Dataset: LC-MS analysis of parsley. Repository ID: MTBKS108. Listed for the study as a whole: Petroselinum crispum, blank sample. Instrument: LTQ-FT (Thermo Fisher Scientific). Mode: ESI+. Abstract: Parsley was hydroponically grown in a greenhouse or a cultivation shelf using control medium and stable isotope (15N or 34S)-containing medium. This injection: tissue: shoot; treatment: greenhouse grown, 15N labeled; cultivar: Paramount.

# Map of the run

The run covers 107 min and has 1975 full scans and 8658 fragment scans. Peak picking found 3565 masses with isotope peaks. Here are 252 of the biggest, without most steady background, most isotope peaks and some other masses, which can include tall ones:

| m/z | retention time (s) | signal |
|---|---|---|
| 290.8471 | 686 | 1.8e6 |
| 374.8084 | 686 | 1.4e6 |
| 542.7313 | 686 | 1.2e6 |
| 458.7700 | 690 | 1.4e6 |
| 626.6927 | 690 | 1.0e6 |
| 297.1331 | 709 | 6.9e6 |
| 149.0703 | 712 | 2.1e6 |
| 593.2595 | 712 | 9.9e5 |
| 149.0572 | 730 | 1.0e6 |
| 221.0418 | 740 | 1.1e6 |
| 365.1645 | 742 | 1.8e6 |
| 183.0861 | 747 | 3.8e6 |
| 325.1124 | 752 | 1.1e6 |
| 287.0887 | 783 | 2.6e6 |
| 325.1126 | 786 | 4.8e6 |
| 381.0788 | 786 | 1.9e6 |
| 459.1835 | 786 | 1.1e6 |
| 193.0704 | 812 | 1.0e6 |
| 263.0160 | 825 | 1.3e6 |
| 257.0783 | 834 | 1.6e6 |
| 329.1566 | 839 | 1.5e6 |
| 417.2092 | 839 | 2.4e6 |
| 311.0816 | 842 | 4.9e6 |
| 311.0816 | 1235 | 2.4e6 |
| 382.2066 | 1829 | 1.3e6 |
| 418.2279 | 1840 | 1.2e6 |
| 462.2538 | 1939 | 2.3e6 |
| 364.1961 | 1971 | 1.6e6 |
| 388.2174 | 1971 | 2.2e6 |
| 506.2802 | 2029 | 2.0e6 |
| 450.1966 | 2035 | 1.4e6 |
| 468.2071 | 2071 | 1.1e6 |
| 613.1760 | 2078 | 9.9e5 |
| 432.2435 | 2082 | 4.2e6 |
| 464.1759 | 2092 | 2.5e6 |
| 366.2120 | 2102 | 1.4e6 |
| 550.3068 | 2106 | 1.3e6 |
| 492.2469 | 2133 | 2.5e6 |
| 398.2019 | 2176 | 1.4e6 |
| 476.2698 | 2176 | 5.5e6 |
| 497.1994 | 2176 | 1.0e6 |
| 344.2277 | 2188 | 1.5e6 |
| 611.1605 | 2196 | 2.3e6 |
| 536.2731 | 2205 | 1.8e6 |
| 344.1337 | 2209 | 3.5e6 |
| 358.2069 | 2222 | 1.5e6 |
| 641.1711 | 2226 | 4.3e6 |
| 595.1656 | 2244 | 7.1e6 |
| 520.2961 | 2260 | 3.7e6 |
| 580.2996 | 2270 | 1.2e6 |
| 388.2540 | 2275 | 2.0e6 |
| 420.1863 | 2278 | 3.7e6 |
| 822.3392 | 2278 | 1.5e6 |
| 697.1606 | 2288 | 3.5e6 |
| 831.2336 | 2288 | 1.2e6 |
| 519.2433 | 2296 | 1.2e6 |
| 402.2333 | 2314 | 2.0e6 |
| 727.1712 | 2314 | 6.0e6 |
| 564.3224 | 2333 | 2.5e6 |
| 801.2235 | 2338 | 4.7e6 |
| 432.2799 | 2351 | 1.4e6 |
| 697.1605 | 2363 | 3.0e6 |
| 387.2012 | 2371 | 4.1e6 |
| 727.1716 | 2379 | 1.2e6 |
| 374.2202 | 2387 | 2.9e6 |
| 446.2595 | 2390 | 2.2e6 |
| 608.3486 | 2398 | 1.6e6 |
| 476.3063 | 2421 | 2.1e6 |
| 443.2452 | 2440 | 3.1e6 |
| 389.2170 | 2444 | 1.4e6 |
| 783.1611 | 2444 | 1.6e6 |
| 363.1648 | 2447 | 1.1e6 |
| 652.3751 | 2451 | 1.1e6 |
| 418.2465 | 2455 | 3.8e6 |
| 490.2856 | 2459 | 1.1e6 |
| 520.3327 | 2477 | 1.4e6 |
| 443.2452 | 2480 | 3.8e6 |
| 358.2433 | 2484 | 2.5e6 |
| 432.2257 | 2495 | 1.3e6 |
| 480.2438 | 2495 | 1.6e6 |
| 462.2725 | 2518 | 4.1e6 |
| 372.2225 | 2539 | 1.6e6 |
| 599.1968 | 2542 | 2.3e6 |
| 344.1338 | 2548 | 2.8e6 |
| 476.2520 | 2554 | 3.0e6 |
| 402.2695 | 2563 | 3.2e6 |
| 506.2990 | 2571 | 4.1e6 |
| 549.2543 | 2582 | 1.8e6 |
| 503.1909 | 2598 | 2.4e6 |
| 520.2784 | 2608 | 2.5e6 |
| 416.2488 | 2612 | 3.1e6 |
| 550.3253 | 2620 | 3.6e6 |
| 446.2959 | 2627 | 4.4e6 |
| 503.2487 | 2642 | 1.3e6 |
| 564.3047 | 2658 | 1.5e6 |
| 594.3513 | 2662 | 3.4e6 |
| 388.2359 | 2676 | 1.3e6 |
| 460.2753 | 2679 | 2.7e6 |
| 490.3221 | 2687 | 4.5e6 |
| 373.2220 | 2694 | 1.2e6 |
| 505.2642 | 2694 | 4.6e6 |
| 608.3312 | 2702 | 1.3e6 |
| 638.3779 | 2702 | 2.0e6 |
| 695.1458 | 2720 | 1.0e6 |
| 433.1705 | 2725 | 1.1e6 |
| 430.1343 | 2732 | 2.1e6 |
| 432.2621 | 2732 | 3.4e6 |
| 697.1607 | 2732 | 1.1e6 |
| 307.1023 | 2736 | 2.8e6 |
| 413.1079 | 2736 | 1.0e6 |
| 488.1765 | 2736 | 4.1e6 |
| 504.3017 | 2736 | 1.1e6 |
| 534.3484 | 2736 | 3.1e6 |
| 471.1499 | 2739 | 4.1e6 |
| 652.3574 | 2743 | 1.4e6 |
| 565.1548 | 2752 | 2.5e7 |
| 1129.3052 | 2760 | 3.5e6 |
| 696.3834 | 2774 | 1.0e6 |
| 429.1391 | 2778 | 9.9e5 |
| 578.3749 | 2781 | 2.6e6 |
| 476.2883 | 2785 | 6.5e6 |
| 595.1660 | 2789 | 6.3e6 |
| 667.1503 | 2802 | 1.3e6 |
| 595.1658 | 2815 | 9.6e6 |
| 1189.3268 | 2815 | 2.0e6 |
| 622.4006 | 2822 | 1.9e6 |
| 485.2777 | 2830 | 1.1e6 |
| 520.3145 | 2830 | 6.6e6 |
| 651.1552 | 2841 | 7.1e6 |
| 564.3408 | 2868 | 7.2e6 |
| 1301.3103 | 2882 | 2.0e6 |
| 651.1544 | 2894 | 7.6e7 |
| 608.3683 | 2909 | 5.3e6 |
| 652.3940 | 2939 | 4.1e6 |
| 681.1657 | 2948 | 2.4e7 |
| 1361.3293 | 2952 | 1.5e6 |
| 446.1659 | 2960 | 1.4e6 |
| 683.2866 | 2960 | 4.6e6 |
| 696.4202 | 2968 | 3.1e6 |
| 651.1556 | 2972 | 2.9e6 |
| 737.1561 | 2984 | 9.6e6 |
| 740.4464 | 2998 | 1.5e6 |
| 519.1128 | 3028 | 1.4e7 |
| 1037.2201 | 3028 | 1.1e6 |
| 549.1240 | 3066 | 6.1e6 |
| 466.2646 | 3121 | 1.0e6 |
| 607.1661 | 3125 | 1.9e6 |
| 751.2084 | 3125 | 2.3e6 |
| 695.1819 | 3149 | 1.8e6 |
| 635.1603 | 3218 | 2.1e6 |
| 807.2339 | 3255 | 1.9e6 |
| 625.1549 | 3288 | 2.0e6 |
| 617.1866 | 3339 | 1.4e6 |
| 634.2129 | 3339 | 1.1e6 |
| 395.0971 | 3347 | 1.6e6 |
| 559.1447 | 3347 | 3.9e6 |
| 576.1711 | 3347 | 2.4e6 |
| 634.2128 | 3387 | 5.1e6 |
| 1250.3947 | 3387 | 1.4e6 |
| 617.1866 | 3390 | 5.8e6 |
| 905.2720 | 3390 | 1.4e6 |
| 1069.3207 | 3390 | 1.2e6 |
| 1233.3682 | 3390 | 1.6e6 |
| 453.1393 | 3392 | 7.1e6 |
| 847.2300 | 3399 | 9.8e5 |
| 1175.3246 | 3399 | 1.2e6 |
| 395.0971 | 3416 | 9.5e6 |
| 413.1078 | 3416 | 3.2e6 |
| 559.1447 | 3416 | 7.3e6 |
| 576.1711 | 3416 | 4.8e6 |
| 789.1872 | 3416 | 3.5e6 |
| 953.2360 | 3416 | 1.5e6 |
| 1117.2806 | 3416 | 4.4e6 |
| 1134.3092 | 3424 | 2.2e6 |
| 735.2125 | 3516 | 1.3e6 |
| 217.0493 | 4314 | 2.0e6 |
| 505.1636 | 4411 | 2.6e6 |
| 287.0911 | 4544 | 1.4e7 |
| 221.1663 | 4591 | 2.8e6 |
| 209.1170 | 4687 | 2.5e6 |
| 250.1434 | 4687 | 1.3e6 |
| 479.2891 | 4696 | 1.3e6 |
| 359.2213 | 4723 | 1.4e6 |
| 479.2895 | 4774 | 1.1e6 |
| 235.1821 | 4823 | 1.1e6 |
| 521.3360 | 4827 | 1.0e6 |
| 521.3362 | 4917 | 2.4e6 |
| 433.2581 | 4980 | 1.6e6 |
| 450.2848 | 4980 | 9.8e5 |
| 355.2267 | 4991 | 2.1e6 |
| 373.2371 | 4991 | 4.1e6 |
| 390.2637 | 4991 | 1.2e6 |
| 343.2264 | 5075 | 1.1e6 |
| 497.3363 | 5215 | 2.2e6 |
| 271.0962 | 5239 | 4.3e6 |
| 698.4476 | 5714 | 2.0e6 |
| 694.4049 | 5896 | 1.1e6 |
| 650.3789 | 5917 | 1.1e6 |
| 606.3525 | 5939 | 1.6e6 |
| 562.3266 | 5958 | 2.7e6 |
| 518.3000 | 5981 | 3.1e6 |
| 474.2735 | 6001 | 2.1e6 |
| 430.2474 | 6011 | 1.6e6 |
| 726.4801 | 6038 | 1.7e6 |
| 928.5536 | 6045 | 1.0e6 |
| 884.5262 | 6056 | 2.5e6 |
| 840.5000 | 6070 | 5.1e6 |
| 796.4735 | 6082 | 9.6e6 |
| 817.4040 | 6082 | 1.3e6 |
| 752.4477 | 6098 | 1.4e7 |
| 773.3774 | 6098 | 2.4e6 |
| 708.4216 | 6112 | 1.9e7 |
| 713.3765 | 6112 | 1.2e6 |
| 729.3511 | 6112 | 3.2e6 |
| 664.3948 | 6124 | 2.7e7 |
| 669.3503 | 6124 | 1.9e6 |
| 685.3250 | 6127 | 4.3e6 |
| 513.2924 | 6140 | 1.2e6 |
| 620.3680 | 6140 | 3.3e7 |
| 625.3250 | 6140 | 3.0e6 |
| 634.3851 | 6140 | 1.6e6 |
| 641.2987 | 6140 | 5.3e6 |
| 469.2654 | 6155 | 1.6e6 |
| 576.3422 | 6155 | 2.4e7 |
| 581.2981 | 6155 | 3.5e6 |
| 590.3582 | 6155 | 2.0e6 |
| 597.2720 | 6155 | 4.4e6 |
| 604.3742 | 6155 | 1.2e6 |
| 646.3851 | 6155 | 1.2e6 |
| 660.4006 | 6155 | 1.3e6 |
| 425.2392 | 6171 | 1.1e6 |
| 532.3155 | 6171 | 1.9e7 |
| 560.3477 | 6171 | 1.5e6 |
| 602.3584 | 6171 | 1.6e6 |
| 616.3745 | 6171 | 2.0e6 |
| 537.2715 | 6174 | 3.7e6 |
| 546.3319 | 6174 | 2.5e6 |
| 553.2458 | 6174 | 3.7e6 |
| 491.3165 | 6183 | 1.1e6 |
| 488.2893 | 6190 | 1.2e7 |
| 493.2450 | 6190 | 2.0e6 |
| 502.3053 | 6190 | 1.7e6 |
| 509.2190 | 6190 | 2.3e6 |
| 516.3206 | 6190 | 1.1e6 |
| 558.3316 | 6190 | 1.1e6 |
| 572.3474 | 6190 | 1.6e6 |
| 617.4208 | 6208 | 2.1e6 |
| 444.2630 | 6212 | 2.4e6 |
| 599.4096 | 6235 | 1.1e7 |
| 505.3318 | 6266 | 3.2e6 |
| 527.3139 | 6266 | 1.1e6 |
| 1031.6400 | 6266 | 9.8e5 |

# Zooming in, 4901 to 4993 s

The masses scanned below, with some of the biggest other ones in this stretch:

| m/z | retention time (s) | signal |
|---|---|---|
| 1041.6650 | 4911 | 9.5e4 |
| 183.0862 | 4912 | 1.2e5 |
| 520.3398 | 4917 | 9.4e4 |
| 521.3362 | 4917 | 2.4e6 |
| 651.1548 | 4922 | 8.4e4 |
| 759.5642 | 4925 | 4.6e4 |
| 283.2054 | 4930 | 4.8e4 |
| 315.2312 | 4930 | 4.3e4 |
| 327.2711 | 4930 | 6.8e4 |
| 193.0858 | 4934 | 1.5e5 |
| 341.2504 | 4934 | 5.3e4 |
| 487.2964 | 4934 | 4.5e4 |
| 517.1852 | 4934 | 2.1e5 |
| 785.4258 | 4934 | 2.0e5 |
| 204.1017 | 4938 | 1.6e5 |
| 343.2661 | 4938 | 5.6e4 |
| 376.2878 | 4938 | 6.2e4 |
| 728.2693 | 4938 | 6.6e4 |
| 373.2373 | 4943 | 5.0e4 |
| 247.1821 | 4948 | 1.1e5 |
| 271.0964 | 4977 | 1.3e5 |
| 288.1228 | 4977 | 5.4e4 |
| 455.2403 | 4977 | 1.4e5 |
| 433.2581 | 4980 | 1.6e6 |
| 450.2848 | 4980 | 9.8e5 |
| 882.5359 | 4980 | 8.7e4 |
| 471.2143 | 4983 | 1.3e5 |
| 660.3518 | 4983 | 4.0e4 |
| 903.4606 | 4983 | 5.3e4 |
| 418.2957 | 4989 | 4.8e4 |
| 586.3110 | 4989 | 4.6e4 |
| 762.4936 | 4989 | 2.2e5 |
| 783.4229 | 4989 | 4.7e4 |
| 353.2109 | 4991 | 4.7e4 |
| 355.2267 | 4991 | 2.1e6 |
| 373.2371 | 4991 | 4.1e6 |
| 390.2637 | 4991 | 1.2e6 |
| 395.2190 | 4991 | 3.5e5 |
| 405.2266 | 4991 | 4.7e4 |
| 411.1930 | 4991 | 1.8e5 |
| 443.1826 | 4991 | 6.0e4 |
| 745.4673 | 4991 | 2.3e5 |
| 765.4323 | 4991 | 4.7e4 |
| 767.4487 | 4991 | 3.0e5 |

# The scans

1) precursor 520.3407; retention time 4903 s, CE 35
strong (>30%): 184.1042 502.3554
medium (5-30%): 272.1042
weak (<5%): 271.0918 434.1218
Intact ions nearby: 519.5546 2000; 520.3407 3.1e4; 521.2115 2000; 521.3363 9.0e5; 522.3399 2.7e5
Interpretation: Tentative composition C26H51NO7P+. This scan alone may not settle the call. Some main peaks are unassigned, so the spectrum may be mixed.

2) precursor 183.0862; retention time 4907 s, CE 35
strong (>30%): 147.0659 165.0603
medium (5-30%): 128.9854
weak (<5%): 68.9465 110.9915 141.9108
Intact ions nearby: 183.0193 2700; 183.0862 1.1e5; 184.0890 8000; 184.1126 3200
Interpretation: Tentative composition C6H15O6+. Some main peaks are unassigned, so the spectrum may be mixed.

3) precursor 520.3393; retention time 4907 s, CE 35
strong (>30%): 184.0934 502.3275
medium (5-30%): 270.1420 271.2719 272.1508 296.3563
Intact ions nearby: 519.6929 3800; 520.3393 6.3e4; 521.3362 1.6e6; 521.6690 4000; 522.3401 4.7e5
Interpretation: Tentative composition C26H51NO7P+. This scan alone may not settle the call.
Assigned peaks: 502.3275: C26H49NO6P+ (loss of H2O)

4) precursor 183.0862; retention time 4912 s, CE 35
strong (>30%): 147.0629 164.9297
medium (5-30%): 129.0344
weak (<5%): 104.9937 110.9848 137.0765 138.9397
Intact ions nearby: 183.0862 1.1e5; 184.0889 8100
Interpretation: Tentative composition C6H15O6+. This scan alone may not settle the call. Some main peaks are unassigned, so the spectrum may be mixed.

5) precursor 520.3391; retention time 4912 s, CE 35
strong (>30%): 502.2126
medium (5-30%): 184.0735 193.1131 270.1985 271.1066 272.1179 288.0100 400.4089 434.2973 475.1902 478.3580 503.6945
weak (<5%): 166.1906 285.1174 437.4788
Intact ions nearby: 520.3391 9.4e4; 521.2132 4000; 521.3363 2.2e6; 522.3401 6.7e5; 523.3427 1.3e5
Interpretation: Tentative composition C26H51NO7P+. Some main peaks are unassigned, so the spectrum may be mixed.

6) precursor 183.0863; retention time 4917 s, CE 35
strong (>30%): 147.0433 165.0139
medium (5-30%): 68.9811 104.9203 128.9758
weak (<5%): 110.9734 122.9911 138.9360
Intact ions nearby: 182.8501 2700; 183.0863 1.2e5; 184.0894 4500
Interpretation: Tentative composition C6H15O6+. This scan alone may not settle the call. Some main peaks are unassigned, so the spectrum may be mixed.

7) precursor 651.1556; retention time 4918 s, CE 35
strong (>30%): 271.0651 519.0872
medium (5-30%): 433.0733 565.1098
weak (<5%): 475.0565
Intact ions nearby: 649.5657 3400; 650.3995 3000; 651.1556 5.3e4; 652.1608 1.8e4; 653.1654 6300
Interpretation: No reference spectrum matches. Ranked ion formulas (unconfirmed): C21H37N2O17P2+ 0.38.

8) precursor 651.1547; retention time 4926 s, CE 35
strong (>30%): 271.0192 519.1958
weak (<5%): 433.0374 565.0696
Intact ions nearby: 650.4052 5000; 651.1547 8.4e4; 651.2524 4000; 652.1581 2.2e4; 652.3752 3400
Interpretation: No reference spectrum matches. Ranked ion formulas (unconfirmed): C23H32N4O16P+ 0.13.

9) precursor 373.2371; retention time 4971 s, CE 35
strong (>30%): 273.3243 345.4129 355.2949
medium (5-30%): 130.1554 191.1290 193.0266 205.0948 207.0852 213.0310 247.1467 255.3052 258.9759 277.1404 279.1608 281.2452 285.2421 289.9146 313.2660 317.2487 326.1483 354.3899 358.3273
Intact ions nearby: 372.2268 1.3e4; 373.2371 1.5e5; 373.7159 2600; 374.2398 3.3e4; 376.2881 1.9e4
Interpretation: Tentative composition C23H33O4+. This ion alone may not settle the call. Some main peaks are unassigned, so the spectrum may be mixed.

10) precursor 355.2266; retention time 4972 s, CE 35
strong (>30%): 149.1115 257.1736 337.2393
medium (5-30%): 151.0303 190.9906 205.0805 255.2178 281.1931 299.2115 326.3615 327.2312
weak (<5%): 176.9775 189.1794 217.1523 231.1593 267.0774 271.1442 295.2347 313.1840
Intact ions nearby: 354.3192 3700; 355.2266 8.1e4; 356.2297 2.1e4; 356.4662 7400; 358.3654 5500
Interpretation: Tentative composition C23H31O3+. This scan alone may not settle the call. Some main peaks are unassigned, so the spectrum may be mixed.

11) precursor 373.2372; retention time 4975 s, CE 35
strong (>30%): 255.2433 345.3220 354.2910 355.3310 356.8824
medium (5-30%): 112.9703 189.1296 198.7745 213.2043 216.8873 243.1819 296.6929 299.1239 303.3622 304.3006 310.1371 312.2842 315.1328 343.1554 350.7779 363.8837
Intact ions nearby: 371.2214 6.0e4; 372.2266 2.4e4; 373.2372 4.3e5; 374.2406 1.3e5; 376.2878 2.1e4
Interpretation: Tentative composition C23H33O4+. This ion alone may not settle the call. Some main peaks are unassigned, so the spectrum may be mixed.

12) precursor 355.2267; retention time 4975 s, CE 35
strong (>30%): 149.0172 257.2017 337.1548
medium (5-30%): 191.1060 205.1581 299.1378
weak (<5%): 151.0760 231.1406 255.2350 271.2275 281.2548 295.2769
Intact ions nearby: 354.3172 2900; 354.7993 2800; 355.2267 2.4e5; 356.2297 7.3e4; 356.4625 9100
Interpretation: Tentative composition C23H31O3+. This scan alone may not settle the call. Some main peaks are unassigned, so the spectrum may be mixed.

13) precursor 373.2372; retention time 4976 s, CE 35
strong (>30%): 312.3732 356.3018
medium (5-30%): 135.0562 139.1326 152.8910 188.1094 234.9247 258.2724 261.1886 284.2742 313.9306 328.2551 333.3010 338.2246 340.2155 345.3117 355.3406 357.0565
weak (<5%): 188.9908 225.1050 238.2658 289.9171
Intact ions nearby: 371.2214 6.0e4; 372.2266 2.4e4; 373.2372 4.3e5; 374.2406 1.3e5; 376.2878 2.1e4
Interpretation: Tentative composition C23H33O4+. This ion alone may not settle the call. Some main peaks are unassigned, so the spectrum may be mixed.

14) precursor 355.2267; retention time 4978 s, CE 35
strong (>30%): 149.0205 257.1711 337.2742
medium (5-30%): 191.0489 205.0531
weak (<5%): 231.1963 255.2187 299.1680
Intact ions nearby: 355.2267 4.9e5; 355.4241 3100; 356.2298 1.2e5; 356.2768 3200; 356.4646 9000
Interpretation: Tentative composition C23H31O3+. This scan alone may not settle the call. Some main peaks are unassigned, so the spectrum may be mixed.

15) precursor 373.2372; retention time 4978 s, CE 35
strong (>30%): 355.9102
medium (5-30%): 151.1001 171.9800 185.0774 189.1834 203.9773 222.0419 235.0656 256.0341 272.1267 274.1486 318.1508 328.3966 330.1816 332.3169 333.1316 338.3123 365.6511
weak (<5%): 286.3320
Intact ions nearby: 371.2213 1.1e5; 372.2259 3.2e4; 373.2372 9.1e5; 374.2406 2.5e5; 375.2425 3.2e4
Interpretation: Tentative composition C23H33O4+. This ion alone may not settle the call. Some main peaks are unassigned, so the spectrum may be mixed.

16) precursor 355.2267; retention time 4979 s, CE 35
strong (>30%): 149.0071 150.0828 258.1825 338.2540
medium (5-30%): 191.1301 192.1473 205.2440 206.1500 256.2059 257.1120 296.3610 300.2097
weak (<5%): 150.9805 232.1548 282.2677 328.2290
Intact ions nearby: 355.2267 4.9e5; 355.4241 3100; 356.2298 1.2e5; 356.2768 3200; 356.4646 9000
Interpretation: Tentative composition C23H31O3+. This scan alone may not settle the call. Some main peaks are unassigned, so the spectrum may be mixed.

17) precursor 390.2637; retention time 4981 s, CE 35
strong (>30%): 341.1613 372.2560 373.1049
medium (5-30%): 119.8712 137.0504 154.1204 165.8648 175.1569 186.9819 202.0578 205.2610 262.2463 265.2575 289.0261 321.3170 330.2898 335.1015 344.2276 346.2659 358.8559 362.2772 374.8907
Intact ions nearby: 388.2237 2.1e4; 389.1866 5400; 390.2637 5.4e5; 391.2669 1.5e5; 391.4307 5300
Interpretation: Tentative composition C23H36NO4+. Some main peaks are unassigned, so the spectrum may be mixed.

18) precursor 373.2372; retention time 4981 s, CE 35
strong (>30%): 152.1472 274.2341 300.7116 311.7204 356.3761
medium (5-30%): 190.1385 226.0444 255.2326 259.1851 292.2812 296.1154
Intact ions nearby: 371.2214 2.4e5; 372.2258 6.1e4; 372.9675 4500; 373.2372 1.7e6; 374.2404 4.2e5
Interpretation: Tentative composition C23H33O4+. This ion alone may not settle the call. Some main peaks are unassigned, so the spectrum may be mixed.

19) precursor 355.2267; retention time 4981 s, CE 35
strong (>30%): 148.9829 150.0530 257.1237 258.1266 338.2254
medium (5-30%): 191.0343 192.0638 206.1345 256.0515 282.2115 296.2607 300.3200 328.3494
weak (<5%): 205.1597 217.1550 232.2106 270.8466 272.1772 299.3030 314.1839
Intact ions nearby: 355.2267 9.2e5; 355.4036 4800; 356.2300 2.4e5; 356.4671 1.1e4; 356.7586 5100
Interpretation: Tentative composition C23H31O3+. Some main peaks are unassigned, so the spectrum may be mixed.

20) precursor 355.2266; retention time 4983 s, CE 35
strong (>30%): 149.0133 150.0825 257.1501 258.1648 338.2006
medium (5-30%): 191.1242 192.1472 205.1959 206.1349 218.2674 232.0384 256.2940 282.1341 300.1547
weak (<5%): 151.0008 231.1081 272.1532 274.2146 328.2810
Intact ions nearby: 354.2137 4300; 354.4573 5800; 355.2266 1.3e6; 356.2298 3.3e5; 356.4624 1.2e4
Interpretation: Tentative composition C23H31O3+. This scan alone may not settle the call. Some main peaks are unassigned, so the spectrum may be mixed.

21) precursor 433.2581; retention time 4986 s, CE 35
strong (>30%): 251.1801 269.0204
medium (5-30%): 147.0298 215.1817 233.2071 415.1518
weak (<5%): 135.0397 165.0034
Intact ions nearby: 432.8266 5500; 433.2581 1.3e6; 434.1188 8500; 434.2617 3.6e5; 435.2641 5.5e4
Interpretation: Tentative composition C25H37O6+.
Assigned peaks: 251.1801: C19H23+ (loss of C6H14O6)

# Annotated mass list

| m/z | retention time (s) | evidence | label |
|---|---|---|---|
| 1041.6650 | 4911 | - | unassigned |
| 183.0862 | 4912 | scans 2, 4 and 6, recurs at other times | tentatively C6H15O6+ (the spectrum may be mixed) (perhaps background, or a peak's tail) |
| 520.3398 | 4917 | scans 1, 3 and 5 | tentatively C26H51NO7P+ (the spectrum may be mixed) |
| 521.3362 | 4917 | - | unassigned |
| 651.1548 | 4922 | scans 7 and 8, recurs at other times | unassigned (perhaps background, or a peak's tail) |
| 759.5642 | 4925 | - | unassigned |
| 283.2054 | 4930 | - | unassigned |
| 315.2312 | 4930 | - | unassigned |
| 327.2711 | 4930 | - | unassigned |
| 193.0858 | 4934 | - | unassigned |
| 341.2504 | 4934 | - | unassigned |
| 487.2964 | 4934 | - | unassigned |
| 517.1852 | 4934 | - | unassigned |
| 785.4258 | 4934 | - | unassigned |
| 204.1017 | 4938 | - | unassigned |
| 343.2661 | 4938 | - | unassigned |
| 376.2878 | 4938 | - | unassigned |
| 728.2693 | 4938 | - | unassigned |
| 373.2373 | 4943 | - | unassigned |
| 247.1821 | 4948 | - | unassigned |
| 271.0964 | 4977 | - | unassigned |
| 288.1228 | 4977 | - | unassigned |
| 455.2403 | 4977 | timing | probably [M+Na]+ of the molecule that gives 433.2581 (tentatively C25H36O6) |
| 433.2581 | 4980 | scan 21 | tentatively C25H37O6+, which with 455.2403, 450.2848, 471.2143 and 882.5359 fits [M+H]+ of C25H36O6 |
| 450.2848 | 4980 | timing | probably [M+NH4]+ of the molecule that gives 433.2581 (tentatively C25H36O6) |
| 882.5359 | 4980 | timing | probably [2M+NH4]+ of the molecule that gives 433.2581 (tentatively C25H36O6) |
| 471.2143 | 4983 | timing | probably [M+K]+ of the molecule that gives 433.2581 (tentatively C25H36O6) |
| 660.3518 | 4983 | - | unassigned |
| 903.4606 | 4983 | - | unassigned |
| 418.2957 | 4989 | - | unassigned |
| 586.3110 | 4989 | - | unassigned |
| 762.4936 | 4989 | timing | probably [2M+NH4]+ of the molecule that gives 373.2371 (tentatively C23H32O4) |
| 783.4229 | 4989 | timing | probably [2M+K]+ of the molecule that gives 373.2371 (tentatively C23H32O4) |
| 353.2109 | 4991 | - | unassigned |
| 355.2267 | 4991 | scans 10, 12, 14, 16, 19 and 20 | tentatively C23H31O3+ (the spectrum may be mixed) |
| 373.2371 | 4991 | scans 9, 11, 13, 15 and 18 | tentatively C23H33O4+ (the spectrum may be mixed), which with 395.2190, 411.1930, 745.4673, 767.4487, 762.4936 and 783.4229 fits [M+H]+ of C23H32O4 |
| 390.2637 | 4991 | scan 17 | tentatively C23H36NO4+ (the spectrum may be mixed) |
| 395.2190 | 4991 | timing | probably [M+Na]+ of the molecule that gives 373.2371 (tentatively C23H32O4) |
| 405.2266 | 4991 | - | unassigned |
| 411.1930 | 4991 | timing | probably [M+K]+ of the molecule that gives 373.2371 (tentatively C23H32O4) |
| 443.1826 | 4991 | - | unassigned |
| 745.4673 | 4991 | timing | probably [2M+H]+ of the molecule that gives 373.2371 (tentatively C23H32O4) |
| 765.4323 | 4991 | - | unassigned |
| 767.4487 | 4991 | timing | probably [2M+Na]+ of the molecule that gives 373.2371 (tentatively C23H32O4) |

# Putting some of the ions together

- At 4980 s, 5 masses probably come from one molecule, C25H36O6: 433.2581 [M+H]+, 455.2403 [M+Na]+, 450.2848 [M+NH4]+, 471.2143 [M+K]+ and 882.5359 [2M+NH4]+.
- At 4991 s, 7 masses probably come from one molecule, C23H32O4: 373.2371 [M+H]+, 395.2190 [M+Na]+, 411.1930 [M+K]+, 745.4673 [2M+H]+, 767.4487 [2M+Na]+, 762.4936 [2M+NH4]+ and 783.4229 [2M+K]+.